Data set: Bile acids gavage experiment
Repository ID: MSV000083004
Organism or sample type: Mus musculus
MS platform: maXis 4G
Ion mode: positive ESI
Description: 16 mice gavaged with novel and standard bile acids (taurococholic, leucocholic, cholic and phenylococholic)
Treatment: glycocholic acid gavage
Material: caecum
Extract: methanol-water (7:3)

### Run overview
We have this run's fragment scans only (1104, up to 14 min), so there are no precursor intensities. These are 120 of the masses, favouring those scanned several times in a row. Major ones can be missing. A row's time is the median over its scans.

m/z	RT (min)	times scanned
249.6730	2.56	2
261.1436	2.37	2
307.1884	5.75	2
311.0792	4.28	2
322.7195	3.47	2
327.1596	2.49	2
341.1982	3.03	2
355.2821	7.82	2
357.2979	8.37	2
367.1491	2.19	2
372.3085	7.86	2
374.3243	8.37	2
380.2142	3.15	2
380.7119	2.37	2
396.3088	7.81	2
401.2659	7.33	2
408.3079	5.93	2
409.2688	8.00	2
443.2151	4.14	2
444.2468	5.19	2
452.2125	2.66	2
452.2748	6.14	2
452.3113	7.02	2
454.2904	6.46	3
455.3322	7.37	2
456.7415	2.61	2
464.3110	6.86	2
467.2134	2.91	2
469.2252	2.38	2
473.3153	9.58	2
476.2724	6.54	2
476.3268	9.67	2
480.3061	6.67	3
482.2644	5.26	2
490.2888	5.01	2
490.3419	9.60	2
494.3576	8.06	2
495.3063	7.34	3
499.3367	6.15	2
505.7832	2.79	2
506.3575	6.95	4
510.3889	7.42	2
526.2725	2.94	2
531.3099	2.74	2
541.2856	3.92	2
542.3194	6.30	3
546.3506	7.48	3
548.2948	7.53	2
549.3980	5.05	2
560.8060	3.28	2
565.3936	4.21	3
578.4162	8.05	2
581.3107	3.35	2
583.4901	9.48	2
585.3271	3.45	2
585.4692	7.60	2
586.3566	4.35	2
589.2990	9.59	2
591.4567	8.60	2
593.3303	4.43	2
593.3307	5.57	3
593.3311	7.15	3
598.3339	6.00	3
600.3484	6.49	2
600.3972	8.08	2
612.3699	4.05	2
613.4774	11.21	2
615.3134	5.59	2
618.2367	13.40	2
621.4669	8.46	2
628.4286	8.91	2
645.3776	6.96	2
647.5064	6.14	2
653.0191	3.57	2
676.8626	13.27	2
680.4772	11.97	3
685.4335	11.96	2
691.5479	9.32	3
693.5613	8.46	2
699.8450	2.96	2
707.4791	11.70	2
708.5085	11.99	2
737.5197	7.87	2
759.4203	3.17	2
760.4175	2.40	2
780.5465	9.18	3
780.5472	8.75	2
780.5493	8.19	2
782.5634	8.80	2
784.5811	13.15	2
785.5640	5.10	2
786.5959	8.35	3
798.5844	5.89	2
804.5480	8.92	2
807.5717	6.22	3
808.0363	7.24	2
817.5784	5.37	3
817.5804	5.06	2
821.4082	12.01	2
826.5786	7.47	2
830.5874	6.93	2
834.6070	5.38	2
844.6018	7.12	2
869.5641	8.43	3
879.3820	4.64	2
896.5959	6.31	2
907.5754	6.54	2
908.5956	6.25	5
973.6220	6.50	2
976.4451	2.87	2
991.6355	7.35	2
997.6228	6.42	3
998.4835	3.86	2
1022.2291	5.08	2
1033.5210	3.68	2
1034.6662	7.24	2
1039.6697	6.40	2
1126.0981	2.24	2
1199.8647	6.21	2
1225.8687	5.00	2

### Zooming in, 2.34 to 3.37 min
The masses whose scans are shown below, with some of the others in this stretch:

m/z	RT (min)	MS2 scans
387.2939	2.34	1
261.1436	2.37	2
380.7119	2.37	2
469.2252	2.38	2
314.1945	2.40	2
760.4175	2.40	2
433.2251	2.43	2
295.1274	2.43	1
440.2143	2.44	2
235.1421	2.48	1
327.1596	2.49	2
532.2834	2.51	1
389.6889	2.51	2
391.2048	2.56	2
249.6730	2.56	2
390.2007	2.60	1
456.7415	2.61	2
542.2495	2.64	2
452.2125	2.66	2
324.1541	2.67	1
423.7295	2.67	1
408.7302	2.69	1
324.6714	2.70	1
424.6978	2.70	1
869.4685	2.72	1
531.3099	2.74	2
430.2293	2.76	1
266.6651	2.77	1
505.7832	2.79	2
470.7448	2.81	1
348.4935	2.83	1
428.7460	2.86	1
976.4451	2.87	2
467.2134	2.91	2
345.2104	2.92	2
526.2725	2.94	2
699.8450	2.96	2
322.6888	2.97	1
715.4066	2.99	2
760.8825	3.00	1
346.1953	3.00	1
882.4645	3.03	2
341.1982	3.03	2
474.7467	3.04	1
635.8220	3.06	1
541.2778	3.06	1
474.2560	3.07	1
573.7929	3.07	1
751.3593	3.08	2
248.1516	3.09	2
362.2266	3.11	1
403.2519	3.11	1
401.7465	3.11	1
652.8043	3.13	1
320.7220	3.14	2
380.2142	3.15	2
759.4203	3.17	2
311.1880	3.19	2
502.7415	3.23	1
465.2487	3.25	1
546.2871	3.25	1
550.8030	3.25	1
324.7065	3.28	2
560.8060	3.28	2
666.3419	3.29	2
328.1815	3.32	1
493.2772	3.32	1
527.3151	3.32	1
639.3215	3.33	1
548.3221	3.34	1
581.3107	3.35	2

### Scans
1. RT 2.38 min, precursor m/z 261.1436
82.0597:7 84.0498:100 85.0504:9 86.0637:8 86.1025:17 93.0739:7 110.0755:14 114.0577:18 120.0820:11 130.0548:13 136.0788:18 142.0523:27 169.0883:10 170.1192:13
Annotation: Ion formula probably C11H21N2O5+. Much of the strong signal is not assigned to this ion.

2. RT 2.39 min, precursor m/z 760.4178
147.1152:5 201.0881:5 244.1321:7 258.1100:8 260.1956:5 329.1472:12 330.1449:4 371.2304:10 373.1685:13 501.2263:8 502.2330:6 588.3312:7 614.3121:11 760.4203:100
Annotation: Formula: undetermined. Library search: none.

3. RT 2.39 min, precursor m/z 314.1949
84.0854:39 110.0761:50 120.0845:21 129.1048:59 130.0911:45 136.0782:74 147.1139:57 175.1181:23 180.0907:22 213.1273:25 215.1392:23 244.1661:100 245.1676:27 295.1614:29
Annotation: Ion formula probably C16H28NO5+. Much of the strong signal is not assigned to this ion.

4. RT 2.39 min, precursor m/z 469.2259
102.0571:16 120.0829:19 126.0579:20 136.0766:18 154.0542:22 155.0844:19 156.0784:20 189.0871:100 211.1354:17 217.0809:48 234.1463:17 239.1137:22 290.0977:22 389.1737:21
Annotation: Low-mass fragments fit 136.0766 C8H10NO+. Formula: undetermined. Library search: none.

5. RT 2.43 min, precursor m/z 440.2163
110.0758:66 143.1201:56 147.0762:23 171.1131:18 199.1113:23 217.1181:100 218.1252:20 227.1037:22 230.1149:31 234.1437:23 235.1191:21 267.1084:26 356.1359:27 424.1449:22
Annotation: Low-mass fragments fit 171.1131 C8H15N2O2+, 147.0762 C5H11N2O3+. Formula: undetermined. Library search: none.

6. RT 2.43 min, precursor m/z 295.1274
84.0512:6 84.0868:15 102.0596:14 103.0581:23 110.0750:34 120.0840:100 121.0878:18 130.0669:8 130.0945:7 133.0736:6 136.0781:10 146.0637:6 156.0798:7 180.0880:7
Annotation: C14H19N2O5+; most likely C14H18N2O5 as [M+H]+. No structure assigned. Much of the strong signal is not assigned to this ion.

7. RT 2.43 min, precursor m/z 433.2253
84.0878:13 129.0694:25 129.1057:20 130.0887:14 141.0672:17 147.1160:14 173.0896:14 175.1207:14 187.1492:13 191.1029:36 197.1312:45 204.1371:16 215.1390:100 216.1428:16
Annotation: Low-mass fragments fit 129.0694 C10H9+. Formula: undetermined. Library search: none.

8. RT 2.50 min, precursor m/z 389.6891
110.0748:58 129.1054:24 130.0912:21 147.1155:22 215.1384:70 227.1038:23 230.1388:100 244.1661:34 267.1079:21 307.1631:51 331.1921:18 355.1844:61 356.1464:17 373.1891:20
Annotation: Formula: undetermined. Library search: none.

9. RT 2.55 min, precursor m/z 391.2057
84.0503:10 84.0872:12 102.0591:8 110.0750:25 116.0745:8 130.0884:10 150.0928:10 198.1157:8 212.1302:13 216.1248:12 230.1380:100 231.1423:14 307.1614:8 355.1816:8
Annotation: C17H31N2O8+; most likely C17H30N2O8 as [M+H]+. No structure assigned. (p = 0.87). Likely class: Carboxylic acids and derivatives. This scan alone may not settle the call.
Chance of each structure for C17H30N2O8 [M+H]+:
  16% CC(C)CC(NCC(=O)C(O)C(O)C(O)CO)C(=O)N1CCCC1C(=O)O (in silico)
  84% not listed
Peak assignments:
  m/z 230.1380 C11H20NO4+
  m/z 212.1302 C14H16N2+•

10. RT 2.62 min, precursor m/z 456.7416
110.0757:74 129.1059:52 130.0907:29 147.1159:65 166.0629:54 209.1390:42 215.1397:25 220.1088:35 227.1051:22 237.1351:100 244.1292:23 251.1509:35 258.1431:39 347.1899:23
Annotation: Formula: undetermined. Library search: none.

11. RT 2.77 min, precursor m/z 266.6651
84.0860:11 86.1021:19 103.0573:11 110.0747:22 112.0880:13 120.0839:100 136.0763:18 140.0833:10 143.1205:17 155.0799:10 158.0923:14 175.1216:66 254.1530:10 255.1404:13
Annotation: Formula: undetermined. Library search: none.

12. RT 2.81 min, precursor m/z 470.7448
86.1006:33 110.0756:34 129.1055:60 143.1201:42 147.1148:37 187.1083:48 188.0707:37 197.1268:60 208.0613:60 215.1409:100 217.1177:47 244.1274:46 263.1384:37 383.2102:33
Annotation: Formula: undetermined. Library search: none.

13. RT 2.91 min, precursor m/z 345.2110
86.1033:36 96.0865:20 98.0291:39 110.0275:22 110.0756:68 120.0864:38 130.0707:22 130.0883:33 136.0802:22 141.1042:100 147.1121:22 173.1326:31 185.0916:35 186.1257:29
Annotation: The ion is C15H29N4O5+. This scan alone may not settle the call. Much of the strong signal is not assigned to this ion.

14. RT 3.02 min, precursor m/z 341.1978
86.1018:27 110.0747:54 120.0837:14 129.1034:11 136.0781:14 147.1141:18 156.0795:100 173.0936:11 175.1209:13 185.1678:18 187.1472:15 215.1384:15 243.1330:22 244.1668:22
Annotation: Formula: undetermined. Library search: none.

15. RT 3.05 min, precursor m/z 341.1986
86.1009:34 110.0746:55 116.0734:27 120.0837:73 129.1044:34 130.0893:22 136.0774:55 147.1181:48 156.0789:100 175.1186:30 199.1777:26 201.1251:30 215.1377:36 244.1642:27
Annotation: Formula: undetermined. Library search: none.

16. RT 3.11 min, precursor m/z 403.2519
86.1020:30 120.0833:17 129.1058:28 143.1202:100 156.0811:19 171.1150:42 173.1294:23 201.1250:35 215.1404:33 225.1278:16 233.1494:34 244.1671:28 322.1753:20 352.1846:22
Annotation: Ion formula probably C18H35N4O6+. This scan alone may not settle the call. Much of the strong signal is not assigned to this ion.

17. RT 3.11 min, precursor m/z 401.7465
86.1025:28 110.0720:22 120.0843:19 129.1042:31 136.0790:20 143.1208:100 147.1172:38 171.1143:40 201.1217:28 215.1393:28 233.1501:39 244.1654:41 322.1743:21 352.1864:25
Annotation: Low-mass fragments fit 147.1172 C11H15+. Formula: undetermined. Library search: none.

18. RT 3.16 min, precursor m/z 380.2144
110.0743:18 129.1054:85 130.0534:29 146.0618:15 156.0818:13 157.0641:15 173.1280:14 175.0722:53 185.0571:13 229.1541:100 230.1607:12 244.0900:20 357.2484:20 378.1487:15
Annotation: Low-mass fragments fit 156.0818 C11H10N+. Formula: undetermined. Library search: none.

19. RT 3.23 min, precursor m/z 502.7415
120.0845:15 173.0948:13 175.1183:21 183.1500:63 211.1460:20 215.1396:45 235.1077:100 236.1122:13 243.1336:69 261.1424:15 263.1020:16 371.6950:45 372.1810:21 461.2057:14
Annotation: Formula: undetermined. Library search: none.

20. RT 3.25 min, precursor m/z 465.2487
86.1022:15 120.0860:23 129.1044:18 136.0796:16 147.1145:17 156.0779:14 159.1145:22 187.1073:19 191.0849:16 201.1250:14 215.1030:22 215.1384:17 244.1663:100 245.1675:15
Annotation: Formula: undetermined. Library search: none.

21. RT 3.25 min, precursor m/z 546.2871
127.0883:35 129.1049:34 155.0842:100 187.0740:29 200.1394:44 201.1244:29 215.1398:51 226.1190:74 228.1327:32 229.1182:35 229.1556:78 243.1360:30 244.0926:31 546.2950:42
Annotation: Ion formula probably C25H41N5NaO7+. This ion alone may not settle the call. (p = 0.66).
Peak assignments:
  m/z 546.2950 C25H41N5NaO7+ (precursor)
  m/z 244.0926 C9H14N3O5+
  m/z 243.1360 C14H20NaO2+
  m/z 229.1182 C10H17N2O4+
  m/z 228.1327 C8H19N3NaO3+
  m/z 226.1190 C10H16N3O3+
  m/z 215.1398 C10H19N2O3+
  m/z 200.1394 C9H18N3O2+

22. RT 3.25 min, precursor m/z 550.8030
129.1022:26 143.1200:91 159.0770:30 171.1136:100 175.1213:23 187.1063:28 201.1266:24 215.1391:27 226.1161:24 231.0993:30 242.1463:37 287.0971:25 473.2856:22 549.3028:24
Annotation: Low-mass fragments fit 159.0770 C6H11N2O3+. Formula: undetermined. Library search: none.

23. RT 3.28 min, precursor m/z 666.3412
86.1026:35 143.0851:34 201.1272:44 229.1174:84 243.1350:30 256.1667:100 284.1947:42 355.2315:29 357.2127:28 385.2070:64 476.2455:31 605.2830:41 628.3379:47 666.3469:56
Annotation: Low-mass fragments fit 143.0851 C11H11+. Formula: undetermined. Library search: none.

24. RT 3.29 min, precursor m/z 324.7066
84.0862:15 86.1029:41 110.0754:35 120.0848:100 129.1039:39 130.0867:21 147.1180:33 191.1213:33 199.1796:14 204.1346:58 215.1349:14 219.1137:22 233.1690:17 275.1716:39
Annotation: Formula: undetermined. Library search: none.

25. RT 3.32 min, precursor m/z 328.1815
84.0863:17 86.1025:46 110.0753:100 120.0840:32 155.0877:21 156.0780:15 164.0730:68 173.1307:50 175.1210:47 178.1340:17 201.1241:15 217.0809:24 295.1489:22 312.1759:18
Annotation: Formula: undetermined. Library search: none.

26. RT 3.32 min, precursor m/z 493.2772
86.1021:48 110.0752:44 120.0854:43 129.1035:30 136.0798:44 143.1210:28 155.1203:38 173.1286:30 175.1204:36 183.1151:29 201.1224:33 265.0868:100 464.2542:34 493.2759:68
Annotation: Formula: undetermined. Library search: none.

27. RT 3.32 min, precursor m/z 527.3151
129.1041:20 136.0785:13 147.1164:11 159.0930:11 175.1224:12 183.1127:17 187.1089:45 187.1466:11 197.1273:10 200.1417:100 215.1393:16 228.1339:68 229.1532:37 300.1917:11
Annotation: Ion formula probably C24H43N6O7+. (p = 0.69).
Peak assignments:
  m/z 300.1917 C14H26N3O4+
  m/z 228.1339 C10H18N3O3+
  m/z 215.1393 C10H19N2O3+
  m/z 197.1273 C8H15N5O+•
  m/z 187.1089 C8H15N2O3+
  m/z 183.1127 C9H15N2O2+
  m/z 175.1224 C11H15N2+
  m/z 147.1164 C11H15+

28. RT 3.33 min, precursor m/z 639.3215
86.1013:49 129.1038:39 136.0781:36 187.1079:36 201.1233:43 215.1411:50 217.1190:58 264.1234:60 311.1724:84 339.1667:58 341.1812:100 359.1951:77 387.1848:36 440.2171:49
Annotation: C30H47N4O11+; most likely C30H46N4O11 as [M+H]+. No structure assigned. This scan alone may not settle the call. (p = 0.85).
Chance of each structure for C30H46N4O11 [M+H]+:
  10% CC(C)CC(NC(=O)C(Cc1ccccc1)NCC(=O)C(O)C(O)C(O)CO)C(=O)NC(C(=O)N1CCCC1C(=O)O)C(C)O (in silico)
  90% not listed
Peak assignments:
  m/z 440.2171 C21H32N2O8+•
  m/z 359.1951 C17H29NO7+•
  m/z 311.1724 C14H23N4O4+
  m/z 264.1234 C14H18NO4+
  m/z 217.1190 C9H17N2O4+
  m/z 215.1411 C13H17N3+•
  m/z 201.1233 C9H17N2O3+
  m/z 187.1079 C8H15N2O3+

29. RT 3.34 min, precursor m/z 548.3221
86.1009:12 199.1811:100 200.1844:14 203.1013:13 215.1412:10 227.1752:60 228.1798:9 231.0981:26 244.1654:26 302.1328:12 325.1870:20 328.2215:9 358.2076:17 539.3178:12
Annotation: Ion formula probably C27H50NO8S+. The call may need more than this one scan. Much of the strong signal is not assigned to this ion.

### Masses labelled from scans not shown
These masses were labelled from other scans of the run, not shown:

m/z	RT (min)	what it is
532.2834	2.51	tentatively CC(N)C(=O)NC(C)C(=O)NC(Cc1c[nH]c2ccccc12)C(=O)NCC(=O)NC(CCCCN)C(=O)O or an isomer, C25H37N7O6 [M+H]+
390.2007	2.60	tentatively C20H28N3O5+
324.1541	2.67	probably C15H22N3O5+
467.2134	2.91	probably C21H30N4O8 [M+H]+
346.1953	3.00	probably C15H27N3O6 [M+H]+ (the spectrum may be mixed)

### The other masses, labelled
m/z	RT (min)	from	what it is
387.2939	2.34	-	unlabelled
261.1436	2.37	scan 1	tentatively C11H21N2O5+ (the spectrum may be mixed)
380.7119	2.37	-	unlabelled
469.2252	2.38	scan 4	unlabelled
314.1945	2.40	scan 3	tentatively C16H28NO5+ (the spectrum may be mixed)
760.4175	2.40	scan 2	unlabelled
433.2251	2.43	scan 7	unlabelled
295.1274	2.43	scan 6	probably C14H18N2O5 [M+H]+ (the spectrum may be mixed)
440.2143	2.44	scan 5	unlabelled
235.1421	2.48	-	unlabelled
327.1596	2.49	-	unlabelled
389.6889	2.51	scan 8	unlabelled
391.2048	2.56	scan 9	probably C17H30N2O8 [M+H]+
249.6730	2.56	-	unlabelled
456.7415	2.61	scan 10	unlabelled
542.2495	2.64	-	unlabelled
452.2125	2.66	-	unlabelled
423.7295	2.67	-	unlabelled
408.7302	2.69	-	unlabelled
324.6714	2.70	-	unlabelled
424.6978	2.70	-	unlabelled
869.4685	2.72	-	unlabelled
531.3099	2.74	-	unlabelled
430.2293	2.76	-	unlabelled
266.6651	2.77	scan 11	unlabelled
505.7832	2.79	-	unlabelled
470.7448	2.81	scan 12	unlabelled
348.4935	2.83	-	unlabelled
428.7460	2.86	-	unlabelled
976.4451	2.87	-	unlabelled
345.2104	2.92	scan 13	probably C15H29N4O5+ (the spectrum may be mixed)
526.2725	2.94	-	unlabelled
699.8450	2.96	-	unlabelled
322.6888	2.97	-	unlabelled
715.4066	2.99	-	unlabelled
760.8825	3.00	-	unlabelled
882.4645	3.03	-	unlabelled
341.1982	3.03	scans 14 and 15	unlabelled
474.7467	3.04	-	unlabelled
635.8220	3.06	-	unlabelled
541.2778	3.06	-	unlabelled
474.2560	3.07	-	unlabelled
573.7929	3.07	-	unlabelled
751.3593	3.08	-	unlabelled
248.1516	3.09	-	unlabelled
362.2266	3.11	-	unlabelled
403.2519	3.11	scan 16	tentatively C18H35N4O6+ (the spectrum may be mixed)
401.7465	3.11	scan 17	unlabelled
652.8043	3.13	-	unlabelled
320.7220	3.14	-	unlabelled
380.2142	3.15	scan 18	unlabelled
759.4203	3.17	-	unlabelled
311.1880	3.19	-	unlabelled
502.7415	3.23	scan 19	unlabelled
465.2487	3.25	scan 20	unlabelled
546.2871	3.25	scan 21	tentatively C25H41N5NaO7+
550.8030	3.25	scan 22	unlabelled
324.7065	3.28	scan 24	unlabelled
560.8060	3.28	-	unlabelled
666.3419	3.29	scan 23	unlabelled
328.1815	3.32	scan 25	unlabelled
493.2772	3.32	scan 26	unlabelled
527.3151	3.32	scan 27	tentatively C24H43N6O7+
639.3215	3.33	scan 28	probably C30H46N4O11 [M+H]+
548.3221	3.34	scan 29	tentatively C27H50NO8S+ (the spectrum may be mixed)
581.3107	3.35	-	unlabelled